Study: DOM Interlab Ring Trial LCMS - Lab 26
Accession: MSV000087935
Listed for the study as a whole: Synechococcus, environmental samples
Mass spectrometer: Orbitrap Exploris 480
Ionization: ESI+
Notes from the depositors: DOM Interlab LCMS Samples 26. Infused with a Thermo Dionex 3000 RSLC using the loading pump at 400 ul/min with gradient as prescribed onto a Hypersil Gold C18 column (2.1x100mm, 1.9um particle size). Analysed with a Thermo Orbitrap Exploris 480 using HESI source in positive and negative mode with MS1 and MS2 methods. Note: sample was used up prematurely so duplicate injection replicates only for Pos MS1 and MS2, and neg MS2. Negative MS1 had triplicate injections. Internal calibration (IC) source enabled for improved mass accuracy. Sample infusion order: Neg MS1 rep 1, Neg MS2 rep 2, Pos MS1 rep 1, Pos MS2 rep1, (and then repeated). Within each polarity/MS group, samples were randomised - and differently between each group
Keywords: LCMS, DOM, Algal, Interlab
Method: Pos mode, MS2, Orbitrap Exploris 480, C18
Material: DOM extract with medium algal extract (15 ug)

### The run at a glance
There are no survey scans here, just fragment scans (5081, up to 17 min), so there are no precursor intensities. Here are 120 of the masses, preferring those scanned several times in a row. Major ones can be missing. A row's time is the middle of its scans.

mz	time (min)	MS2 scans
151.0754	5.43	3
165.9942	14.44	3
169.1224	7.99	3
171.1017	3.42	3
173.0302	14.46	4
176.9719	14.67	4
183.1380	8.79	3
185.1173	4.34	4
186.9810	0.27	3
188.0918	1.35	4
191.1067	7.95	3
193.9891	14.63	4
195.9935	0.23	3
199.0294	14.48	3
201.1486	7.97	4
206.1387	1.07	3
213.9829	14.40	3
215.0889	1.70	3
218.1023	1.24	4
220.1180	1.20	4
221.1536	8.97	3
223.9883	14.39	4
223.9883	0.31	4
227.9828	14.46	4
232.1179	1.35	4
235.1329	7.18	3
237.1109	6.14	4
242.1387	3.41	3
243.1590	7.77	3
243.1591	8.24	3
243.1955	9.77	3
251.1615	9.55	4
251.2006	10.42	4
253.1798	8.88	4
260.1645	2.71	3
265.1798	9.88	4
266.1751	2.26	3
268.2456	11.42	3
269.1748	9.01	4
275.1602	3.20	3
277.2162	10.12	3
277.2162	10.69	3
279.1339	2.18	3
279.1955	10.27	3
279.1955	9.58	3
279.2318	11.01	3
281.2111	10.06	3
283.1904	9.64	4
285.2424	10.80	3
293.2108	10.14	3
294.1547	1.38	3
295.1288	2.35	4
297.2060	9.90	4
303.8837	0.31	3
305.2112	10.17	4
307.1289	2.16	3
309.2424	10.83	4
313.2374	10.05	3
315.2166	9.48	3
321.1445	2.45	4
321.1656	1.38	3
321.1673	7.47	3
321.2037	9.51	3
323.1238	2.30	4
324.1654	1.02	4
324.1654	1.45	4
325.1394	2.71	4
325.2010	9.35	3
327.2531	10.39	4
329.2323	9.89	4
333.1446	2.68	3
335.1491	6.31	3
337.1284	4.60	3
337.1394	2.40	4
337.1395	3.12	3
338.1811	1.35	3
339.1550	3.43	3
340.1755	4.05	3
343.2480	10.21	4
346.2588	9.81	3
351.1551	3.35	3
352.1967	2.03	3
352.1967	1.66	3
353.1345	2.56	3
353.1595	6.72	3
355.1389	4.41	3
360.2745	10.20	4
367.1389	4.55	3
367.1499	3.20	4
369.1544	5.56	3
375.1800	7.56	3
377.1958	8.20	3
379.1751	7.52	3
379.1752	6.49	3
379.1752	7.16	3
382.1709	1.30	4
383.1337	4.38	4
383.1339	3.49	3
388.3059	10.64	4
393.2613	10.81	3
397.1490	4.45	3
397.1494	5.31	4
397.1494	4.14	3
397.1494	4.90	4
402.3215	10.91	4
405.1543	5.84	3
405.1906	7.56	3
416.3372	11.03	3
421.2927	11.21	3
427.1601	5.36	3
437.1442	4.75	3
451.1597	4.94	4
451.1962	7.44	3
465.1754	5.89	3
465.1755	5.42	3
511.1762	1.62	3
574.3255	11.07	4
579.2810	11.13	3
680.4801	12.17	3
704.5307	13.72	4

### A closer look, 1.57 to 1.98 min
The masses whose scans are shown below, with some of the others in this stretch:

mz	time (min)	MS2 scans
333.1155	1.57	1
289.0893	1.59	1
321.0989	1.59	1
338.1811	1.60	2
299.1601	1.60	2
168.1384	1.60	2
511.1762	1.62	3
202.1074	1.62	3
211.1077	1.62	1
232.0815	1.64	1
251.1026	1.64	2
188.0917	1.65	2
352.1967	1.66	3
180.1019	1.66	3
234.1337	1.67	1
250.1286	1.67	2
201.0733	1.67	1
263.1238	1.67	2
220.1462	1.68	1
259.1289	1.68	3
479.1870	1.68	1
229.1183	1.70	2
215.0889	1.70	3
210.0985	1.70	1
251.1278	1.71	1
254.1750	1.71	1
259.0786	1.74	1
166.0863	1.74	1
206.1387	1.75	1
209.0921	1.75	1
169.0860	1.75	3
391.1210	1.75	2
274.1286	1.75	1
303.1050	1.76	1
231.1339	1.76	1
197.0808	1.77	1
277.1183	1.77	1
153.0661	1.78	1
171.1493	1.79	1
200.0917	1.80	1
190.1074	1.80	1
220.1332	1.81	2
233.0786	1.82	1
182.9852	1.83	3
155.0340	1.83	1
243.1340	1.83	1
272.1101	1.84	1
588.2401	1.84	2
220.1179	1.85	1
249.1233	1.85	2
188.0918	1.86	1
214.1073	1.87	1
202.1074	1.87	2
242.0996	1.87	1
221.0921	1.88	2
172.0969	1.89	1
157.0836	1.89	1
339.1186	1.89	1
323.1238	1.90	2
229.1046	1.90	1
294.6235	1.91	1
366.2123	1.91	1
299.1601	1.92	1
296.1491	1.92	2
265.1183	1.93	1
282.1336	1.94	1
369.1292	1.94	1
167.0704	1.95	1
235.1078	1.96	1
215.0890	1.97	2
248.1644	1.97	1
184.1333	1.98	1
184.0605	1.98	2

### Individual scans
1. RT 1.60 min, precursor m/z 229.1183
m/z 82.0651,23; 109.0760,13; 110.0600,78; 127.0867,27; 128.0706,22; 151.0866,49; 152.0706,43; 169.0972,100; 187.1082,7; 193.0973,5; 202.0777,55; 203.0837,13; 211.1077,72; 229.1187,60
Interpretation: The ion is C10H17N2O4+.
Annotated peaks: 229.1187 = precursor; 211.1077 = C10H15N2O3+ (H2O lost); 193.0973 = C10H13N2O2+ (2 H2O lost); 187.1082 = C8H15N2O3+ (C2H2O lost); 169.0972 = C8H13N2O2+ (C2H4O2 lost); 152.0706 = C8H10NO2+ (C2H7NO2 lost); 151.0866 = C8H11N2O+ (C2H6O3 lost); 128.0706 = C6H10NO2+ (C4H7NO2 lost); 127.0867 = C6H11N2O+ (C4H6O3 lost); 110.0600 = C6H8NO+ (C4H9NO3 lost); 109.0760 = C6H9N2+ (C4H8O4 lost); 82.0651 = C5H8N+ (C5H9NO4 lost)
Ranked candidates for C10H18N2O5 [M+H-H2O]+: CC(=O)NC1C(O)OC(C)C(O)C1NC(C)=O, p=5%; 2,4-diacetamido-2,4,6-trideoxy-altrose, CC(=O)NC1C(C)OC(O)C(NC(C)=O)C1O, p=5%; none of these, p=90%

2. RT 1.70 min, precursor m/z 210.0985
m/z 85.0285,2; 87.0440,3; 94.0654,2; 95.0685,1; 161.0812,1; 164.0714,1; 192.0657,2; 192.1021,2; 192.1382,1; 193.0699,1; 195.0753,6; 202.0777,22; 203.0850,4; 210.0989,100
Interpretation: Best ion formula, uncertain: C8H12N5O2+. This spectrum alone may not be enough to confirm it.

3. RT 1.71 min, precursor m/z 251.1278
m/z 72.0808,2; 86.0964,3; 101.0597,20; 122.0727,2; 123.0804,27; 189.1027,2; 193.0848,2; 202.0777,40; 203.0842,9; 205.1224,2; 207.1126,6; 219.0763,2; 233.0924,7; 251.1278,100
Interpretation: Best ion formula, uncertain: C14H19O4+.

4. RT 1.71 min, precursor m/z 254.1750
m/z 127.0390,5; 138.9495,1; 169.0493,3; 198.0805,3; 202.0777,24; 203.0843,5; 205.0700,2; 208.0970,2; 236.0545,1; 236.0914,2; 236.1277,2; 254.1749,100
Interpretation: By mass alone: 127.0390 C6H7O3+.

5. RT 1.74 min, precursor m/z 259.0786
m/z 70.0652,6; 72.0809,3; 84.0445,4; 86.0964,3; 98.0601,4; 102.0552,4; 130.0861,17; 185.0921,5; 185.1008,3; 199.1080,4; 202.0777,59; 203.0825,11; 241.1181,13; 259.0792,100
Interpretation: By mass alone: 102.0552 C4H8NO2+, 98.0601 C5H8NO+, 84.0445 C4H6NO+, 72.0809 C4H10N+, 70.0652 C4H8N+.

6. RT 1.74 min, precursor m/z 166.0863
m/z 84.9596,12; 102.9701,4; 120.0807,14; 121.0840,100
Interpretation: The ion is C9H12NO2+. Some main peaks are unassigned, so the spectrum may be mixed.

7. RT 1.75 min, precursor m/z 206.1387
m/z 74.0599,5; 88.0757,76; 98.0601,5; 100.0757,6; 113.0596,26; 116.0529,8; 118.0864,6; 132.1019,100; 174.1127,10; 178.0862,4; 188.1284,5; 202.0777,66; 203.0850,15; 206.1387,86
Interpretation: The ion is C9H20NO4+.
Annotated peaks: 206.1387 = precursor; 188.1284 = C9H18NO3+ (H2O lost); 174.1127 = C8H16NO3+ (CH4O lost); 132.1019 = C6H14NO2+ (C3H6O2 lost); 118.0864 = C5H12NO2+ (C4H8O2 lost); 113.0596 = C6H9O2+; 100.0757 = C5H10NO+ (C4H10O3 lost); 98.0601 = C5H8NO+; 88.0757 = C4H10NO+ (C5H10O3 lost); 74.0599 = C3H8NO+ (C6H12O3 lost)

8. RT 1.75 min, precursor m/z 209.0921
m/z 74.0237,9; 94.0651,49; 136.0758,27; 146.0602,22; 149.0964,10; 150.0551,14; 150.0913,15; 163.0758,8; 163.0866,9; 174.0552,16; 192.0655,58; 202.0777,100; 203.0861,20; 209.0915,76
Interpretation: The ion is C10H13N2O3+.
Annotated peaks: 209.0915 = precursor; 192.0655 = C10H10NO3+ (NH3 lost); 174.0552 = C10H8NO2+ (H2O + NH3 lost); 163.0866 = C9H11N2O+ (CH2O2 lost); 150.0913 = C9H12NO+ (CHNO2 lost); 150.0551 = C8H8NO2+ (C2H5NO lost); 146.0602 = C9H8NO+ (CH5NO2 lost); 136.0758 = C8H10NO+ (C2H3NO2 lost); 94.0651 = C6H8N+ (C4H5NO3 lost); 74.0237 = C2H4NO2+ (C8H9NO lost)

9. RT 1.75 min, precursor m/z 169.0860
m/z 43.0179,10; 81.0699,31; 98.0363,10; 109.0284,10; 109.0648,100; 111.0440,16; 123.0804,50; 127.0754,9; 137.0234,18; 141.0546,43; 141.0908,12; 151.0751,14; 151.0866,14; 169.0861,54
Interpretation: Likely formula C9H12O3 ([M+H]+, ion C9H13O3+).
Annotated peaks: 169.0861 = precursor; 151.0751 = C9H11O2+ (H2O lost); 141.0908 = C8H13O2+ (CO lost); 141.0546 = C7H9O3+ (C2H4 lost); 127.0754 = C7H11O2+ (C2H2O lost); 123.0804 = C8H11O+ (CH2O2 lost); 111.0440 = C6H7O2+ (C3H6O lost); 109.0648 = C7H9O+ (C2H4O2 lost); 109.0284 = C6H5O2+ (C3H8O lost); 81.0699 = C6H9+ (C3H4O3 lost); 43.0179 = C2H3O+ (C7H10O2 lost)
Ranked candidates for C9H12O3 [M+H]+: 3-methyl-2-(3-oxobutyl)-2H-furan-5-one, CC(=O)CCC1OC(=O)C=C1C, p=24%; CC(=O)CCC1=C(C)COC1=O (in silico), p=8%; 3,5-dimethyl-5-(2-oxopropyl)furan-2-one, CC(=O)CC1(C)C=C(C)C(=O)O1, p=5%; 2-(3-oxobutyl)cyclopentane-1,3-dione, CC(=O)CCC1C(=O)CCC1=O, p=3%; none of these, p=60%

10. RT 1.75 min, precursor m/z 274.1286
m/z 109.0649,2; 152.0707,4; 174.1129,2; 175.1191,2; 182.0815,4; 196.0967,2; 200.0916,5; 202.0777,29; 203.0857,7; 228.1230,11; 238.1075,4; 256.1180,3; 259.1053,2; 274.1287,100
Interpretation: Likely formula C12H19NO6 ([M+H]+, ion C12H20NO6+).

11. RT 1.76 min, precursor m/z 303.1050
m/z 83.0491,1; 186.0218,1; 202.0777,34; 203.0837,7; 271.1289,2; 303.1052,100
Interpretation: Candidate ion formulas, none certain: C17H19O3S+ 0.22.

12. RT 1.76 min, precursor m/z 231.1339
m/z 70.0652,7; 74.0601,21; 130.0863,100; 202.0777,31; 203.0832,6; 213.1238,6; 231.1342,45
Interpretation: Likely formula C10H18N2O4 ([M+H]+, ion C10H19N2O4+). Class: Carboxylic acids and derivatives.
Annotated peaks: 231.1342 = precursor; 213.1238 = C10H17N2O3+ (H2O lost); 130.0863 = C6H12NO2+ (C4H7NO2 lost); 74.0601 = C3H8NO+ (C7H11NO3 lost); 70.0652 = C4H8N+ (C6H11NO4 lost)
Ranked candidates for C10H18N2O4 [M+H]+: COC(=O)C1CCCN1C(=O)C(N)C(C)O (in silico), p=8%; CC(O)C(N)C(=O)N1CCCCC1C(=O)O, p=4%; none of these, p=88%

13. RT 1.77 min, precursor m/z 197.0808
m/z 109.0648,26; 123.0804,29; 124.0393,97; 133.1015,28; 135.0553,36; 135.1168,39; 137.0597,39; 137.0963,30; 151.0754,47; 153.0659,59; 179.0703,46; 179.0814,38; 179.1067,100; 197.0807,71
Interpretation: Best ion formula, uncertain: C10H13O4+.

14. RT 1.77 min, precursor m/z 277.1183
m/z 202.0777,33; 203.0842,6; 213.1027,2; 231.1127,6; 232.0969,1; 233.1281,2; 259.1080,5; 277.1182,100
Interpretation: Best ion formula, uncertain: C14H17N2O4+.

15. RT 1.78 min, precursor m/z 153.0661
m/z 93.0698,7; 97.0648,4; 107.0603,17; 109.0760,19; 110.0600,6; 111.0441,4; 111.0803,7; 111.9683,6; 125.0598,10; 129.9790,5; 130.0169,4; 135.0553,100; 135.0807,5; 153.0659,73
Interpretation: The ion is C7H9N2O2+.
Annotated peaks: 153.0659 = precursor; 135.0553 = C7H7N2O+ (H2O lost); 111.0441 = C6H7O2+ (CH2N2 lost); 110.0600 = C6H8NO+ (HNCO lost); 109.0760 = C6H9N2+ (CO2 lost); 107.0603 = C6H7N2+ (CH2O2 lost); 97.0648 = C6H9O+ (CN2O lost)

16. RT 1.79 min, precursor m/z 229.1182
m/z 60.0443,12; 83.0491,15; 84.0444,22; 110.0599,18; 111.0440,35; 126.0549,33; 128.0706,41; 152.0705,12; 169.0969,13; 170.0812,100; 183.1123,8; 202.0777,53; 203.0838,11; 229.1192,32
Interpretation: The ion is C10H17N2O4+.
Annotated peaks: 229.1192 = precursor; 183.1123 = C9H15N2O2+ (CH2O2 lost); 170.0812 = C8H12NO3+ (C2H5NO lost); 169.0969 = C8H13N2O2+ (C2H4O2 lost); 152.0705 = C8H10NO2+ (C2H7NO2 lost); 128.0706 = C6H10NO2+ (C4H7NO2 lost); 126.0549 = C6H8NO2+ (C4H9NO2 lost); 111.0440 = C6H7O2+ (C4H10N2O2 lost); 110.0599 = C6H8NO+ (C4H9NO3 lost); 84.0444 = C4H6NO+ (C6H11NO3 lost); 83.0491 = C5H7O+ (C5H10N2O3 lost); 60.0443 = C2H6NO+ (C8H11NO3 lost)
Ranked candidates for C10H16N2O4 [M+H]+: CC(=O)NC1COC2C(NC(C)=O)COC12, p=16%; none of these, p=84%

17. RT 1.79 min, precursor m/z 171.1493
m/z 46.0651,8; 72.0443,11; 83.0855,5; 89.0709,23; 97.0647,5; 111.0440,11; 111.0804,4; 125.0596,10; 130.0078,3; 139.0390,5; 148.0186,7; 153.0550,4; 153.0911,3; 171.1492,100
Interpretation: Likely formula C9H18N2O ([M+H]+, ion C9H19N2O+).
Annotated peaks: 171.1492 = precursor; 111.0804 = C7H11O+ (C2H8N2 lost); 97.0647 = C6H9O+ (C3H10N2 lost); 89.0709 = C3H9N2O+ (C6H10 lost); 83.0855 = C6H11+ (C3H8N2O lost); 72.0443 = C3H6NO+ (C6H13N lost); 46.0651 = C2H8N+ (C7H11NO lost)

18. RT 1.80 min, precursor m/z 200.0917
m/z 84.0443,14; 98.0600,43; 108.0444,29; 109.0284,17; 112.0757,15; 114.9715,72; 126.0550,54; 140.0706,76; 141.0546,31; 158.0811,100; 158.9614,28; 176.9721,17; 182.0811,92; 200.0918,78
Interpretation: The ion is C9H14NO4+.
Annotated peaks: 200.0918 = precursor; 182.0811 = C9H12NO3+ (H2O lost); 158.0811 = C7H12NO3+ (C2H2O lost); 141.0546 = C7H9O3+ (C2H5NO lost); 140.0706 = C7H10NO2+ (C2H4O2 lost); 126.0550 = C6H8NO2+ (C3H6O2 lost); 112.0757 = C6H10NO+ (C3H4O3 lost); 109.0284 = C6H5O2+ (C3H9NO2 lost); 108.0444 = C6H6NO+ (C3H8O3 lost); 98.0600 = C5H8NO+ (C4H6O3 lost); 84.0443 = C4H6NO+ (C5H8O3 lost)

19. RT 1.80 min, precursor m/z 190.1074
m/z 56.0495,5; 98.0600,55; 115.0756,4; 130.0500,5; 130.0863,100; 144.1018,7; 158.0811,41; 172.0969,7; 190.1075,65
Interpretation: The ion is C8H16NO4+. Class: Carboxylic acids and derivatives.
Annotated peaks: 190.1075 = precursor; 172.0969 = C8H14NO3+ (H2O lost); 158.0811 = C7H12NO3+ (CH4O lost); 144.1018 = C7H14NO2+ (CH2O2 lost); 130.0863 = C6H12NO2+ (C2H4O2 lost); 130.0500 = C5H8NO3+ (C3H8O lost); 115.0756 = C6H11O2+ (C2H5NO2 lost); 98.0600 = C5H8NO+ (C3H8O3 lost); 56.0495 = C3H6N+ (C5H10O4 lost)

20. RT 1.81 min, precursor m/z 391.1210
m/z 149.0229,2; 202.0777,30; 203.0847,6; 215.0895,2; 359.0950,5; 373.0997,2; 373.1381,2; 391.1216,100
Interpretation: Precursor loses CH4O to 359.0950. By mass alone: 149.0229 C8H5O3+.

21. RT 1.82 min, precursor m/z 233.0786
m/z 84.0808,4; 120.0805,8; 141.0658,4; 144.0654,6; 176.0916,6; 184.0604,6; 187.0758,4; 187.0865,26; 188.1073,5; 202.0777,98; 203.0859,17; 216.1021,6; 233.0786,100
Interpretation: Best ion formula, uncertain: C11H14NaO4+. This spectrum alone may not be enough to confirm it.

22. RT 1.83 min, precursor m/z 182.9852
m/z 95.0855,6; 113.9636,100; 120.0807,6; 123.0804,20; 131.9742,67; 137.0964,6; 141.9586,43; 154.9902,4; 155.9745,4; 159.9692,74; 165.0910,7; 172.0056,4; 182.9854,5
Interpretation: Likely inorganic or metal-containing ion. A better scan would help confirm this.

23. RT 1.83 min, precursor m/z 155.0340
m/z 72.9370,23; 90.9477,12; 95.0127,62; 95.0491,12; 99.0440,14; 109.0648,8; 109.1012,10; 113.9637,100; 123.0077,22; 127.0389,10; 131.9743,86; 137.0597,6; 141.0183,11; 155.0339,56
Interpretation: Likely formula C7H6O4 ([M+H]+, ion C7H7O4+).

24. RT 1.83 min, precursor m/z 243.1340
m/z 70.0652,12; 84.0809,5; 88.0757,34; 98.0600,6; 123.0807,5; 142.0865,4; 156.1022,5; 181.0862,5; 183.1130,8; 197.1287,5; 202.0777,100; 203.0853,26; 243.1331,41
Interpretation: Best ion formula, uncertain: C11H19N2O4+.

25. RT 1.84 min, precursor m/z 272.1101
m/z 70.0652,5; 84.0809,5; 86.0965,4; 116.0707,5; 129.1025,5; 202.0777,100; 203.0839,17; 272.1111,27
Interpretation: The ion is C10H19NNaO6+. Another ion of the same compound would help confirm this. Some main peaks are unassigned, so the spectrum may be mixed.

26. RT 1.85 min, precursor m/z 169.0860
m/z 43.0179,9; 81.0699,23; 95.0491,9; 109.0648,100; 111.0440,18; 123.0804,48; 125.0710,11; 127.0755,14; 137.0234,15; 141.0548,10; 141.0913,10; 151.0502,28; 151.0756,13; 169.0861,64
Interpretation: Likely formula C9H12O3 ([M+H]+, ion C9H13O3+).
Annotated peaks: 169.0861 = precursor; 151.0756 = C9H11O2+ (H2O lost); 141.0913 = C8H13O2+ (CO lost); 141.0548 = C7H9O3+ (C2H4 lost); 127.0755 = C7H11O2+ (C2H2O lost); 123.0804 = C8H11O+ (CH2O2 lost); 111.0440 = C6H7O2+ (C3H6O lost); 109.0648 = C7H9O+ (C2H4O2 lost); 95.0491 = C6H7O+ (C3H6O2 lost); 81.0699 = C6H9+ (C3H4O3 lost); 43.0179 = C2H3O+ (C7H10O2 lost)
Ranked candidates for C9H12O3 [M+H]+: 3-methyl-2-(3-oxobutyl)-2H-furan-5-one, CC(=O)CCC1OC(=O)C=C1C, p=26%; 3,5-dimethyl-5-(2-oxopropyl)furan-2-one, CC(=O)CC1(C)C=C(C)C(=O)O1, p=14%; CC(=O)CCC1=C(C)COC1=O (in silico), p=5%; none of these, p=55%

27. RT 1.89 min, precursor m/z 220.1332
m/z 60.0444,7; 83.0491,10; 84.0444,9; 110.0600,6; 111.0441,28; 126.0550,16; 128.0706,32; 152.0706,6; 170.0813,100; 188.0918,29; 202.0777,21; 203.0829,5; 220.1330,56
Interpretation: Likely formula C13H17NO2 ([M+H]+, ion C13H18NO2+).

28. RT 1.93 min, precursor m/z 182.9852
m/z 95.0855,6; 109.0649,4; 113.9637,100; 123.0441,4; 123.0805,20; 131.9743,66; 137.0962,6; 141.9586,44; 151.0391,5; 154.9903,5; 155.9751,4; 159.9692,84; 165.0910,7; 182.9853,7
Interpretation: Likely inorganic or metal-containing ion. A better scan would help confirm this.

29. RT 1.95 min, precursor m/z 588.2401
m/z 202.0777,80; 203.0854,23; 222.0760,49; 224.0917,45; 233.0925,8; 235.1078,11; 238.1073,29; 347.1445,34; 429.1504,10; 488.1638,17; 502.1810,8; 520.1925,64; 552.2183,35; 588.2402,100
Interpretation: Precursor loses 2 H2O to 552.2183. Candidate ion formulas, none certain: C25H38N3O13+ 0.23.

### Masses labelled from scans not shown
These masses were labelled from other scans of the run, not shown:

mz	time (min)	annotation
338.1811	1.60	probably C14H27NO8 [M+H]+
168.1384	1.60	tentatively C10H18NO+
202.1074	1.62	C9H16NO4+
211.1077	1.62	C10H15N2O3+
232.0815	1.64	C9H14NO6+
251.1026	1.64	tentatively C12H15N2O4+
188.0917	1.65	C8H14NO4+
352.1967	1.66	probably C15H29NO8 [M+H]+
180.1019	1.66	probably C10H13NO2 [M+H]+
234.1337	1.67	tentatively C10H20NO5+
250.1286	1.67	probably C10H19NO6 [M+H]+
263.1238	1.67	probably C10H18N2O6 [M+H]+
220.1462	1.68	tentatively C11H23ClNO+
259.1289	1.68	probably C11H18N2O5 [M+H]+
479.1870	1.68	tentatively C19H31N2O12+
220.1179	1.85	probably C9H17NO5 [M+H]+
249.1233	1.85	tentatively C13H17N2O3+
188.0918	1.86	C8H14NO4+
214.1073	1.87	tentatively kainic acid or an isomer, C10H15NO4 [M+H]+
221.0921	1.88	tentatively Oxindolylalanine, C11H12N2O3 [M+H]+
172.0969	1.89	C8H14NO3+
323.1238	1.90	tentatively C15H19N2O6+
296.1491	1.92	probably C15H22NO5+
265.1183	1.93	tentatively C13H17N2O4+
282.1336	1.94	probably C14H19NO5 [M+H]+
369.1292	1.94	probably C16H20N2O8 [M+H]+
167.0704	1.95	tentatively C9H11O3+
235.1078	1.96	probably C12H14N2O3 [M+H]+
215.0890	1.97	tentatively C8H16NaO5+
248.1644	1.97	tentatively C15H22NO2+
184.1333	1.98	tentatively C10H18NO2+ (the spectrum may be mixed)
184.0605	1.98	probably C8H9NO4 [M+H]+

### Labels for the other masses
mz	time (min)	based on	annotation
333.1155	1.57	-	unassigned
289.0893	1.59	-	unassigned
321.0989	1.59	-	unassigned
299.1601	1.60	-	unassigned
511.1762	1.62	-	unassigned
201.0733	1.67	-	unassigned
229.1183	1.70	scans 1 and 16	C10H17N2O4+
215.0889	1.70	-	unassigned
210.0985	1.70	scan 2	tentatively C8H12N5O2+
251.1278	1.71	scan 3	tentatively C14H19O4+
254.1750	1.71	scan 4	unassigned
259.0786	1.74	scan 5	unassigned
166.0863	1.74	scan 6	probably C9H12NO2+ (the spectrum may be mixed)
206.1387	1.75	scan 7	C9H20NO4+
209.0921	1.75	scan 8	C10H13N2O3+
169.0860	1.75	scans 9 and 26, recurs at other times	probably C9H12O3 [M+H]+ (perhaps background, or a peak's tail)
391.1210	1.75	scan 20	unassigned
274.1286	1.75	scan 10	probably C12H19NO6 [M+H]+
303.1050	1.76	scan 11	unassigned
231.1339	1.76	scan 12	probably C10H18N2O4 [M+H]+
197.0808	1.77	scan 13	tentatively C10H13O4+
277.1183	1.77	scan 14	tentatively C14H17N2O4+
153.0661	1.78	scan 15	C7H9N2O2+
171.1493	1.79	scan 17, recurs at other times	probably C9H18N2O [M+H]+ (perhaps background, or a peak's tail)
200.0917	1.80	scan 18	C9H14NO4+
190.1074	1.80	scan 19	C8H16NO4+
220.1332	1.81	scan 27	probably C13H17NO2 [M+H]+
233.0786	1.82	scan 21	tentatively C11H14NaO4+
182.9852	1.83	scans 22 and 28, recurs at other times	probably an inorganic or metal-containing ion (perhaps background, or a peak's tail)
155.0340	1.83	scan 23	probably C7H6O4 [M+H]+
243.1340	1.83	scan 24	tentatively C11H19N2O4+
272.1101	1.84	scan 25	probably C10H19NNaO6+ (the spectrum may be mixed)
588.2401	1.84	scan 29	unassigned
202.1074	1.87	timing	probably [M+H-H2O]+ of the molecule that gives 220.1179 (C9H17NO5)
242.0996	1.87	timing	probably [M+Na]+ of the molecule that gives 220.1179 (C9H17NO5)
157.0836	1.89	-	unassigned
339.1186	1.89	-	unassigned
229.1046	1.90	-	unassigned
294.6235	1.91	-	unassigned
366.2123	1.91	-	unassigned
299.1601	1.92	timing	probably [M+NH4]+ of the molecule that gives 282.1336 (C14H19NO5)

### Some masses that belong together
- At 1.85 min, 3 masses probably come from one molecule, C9H17NO5: 220.1179 [M+H]+, 242.0996 [M+Na]+ and 202.1074 [M+H-H2O]+.
- At 1.94 min, 2 masses probably come from one molecule, C14H19NO5: 282.1336 [M+H]+ and 299.1601 [M+NH4]+.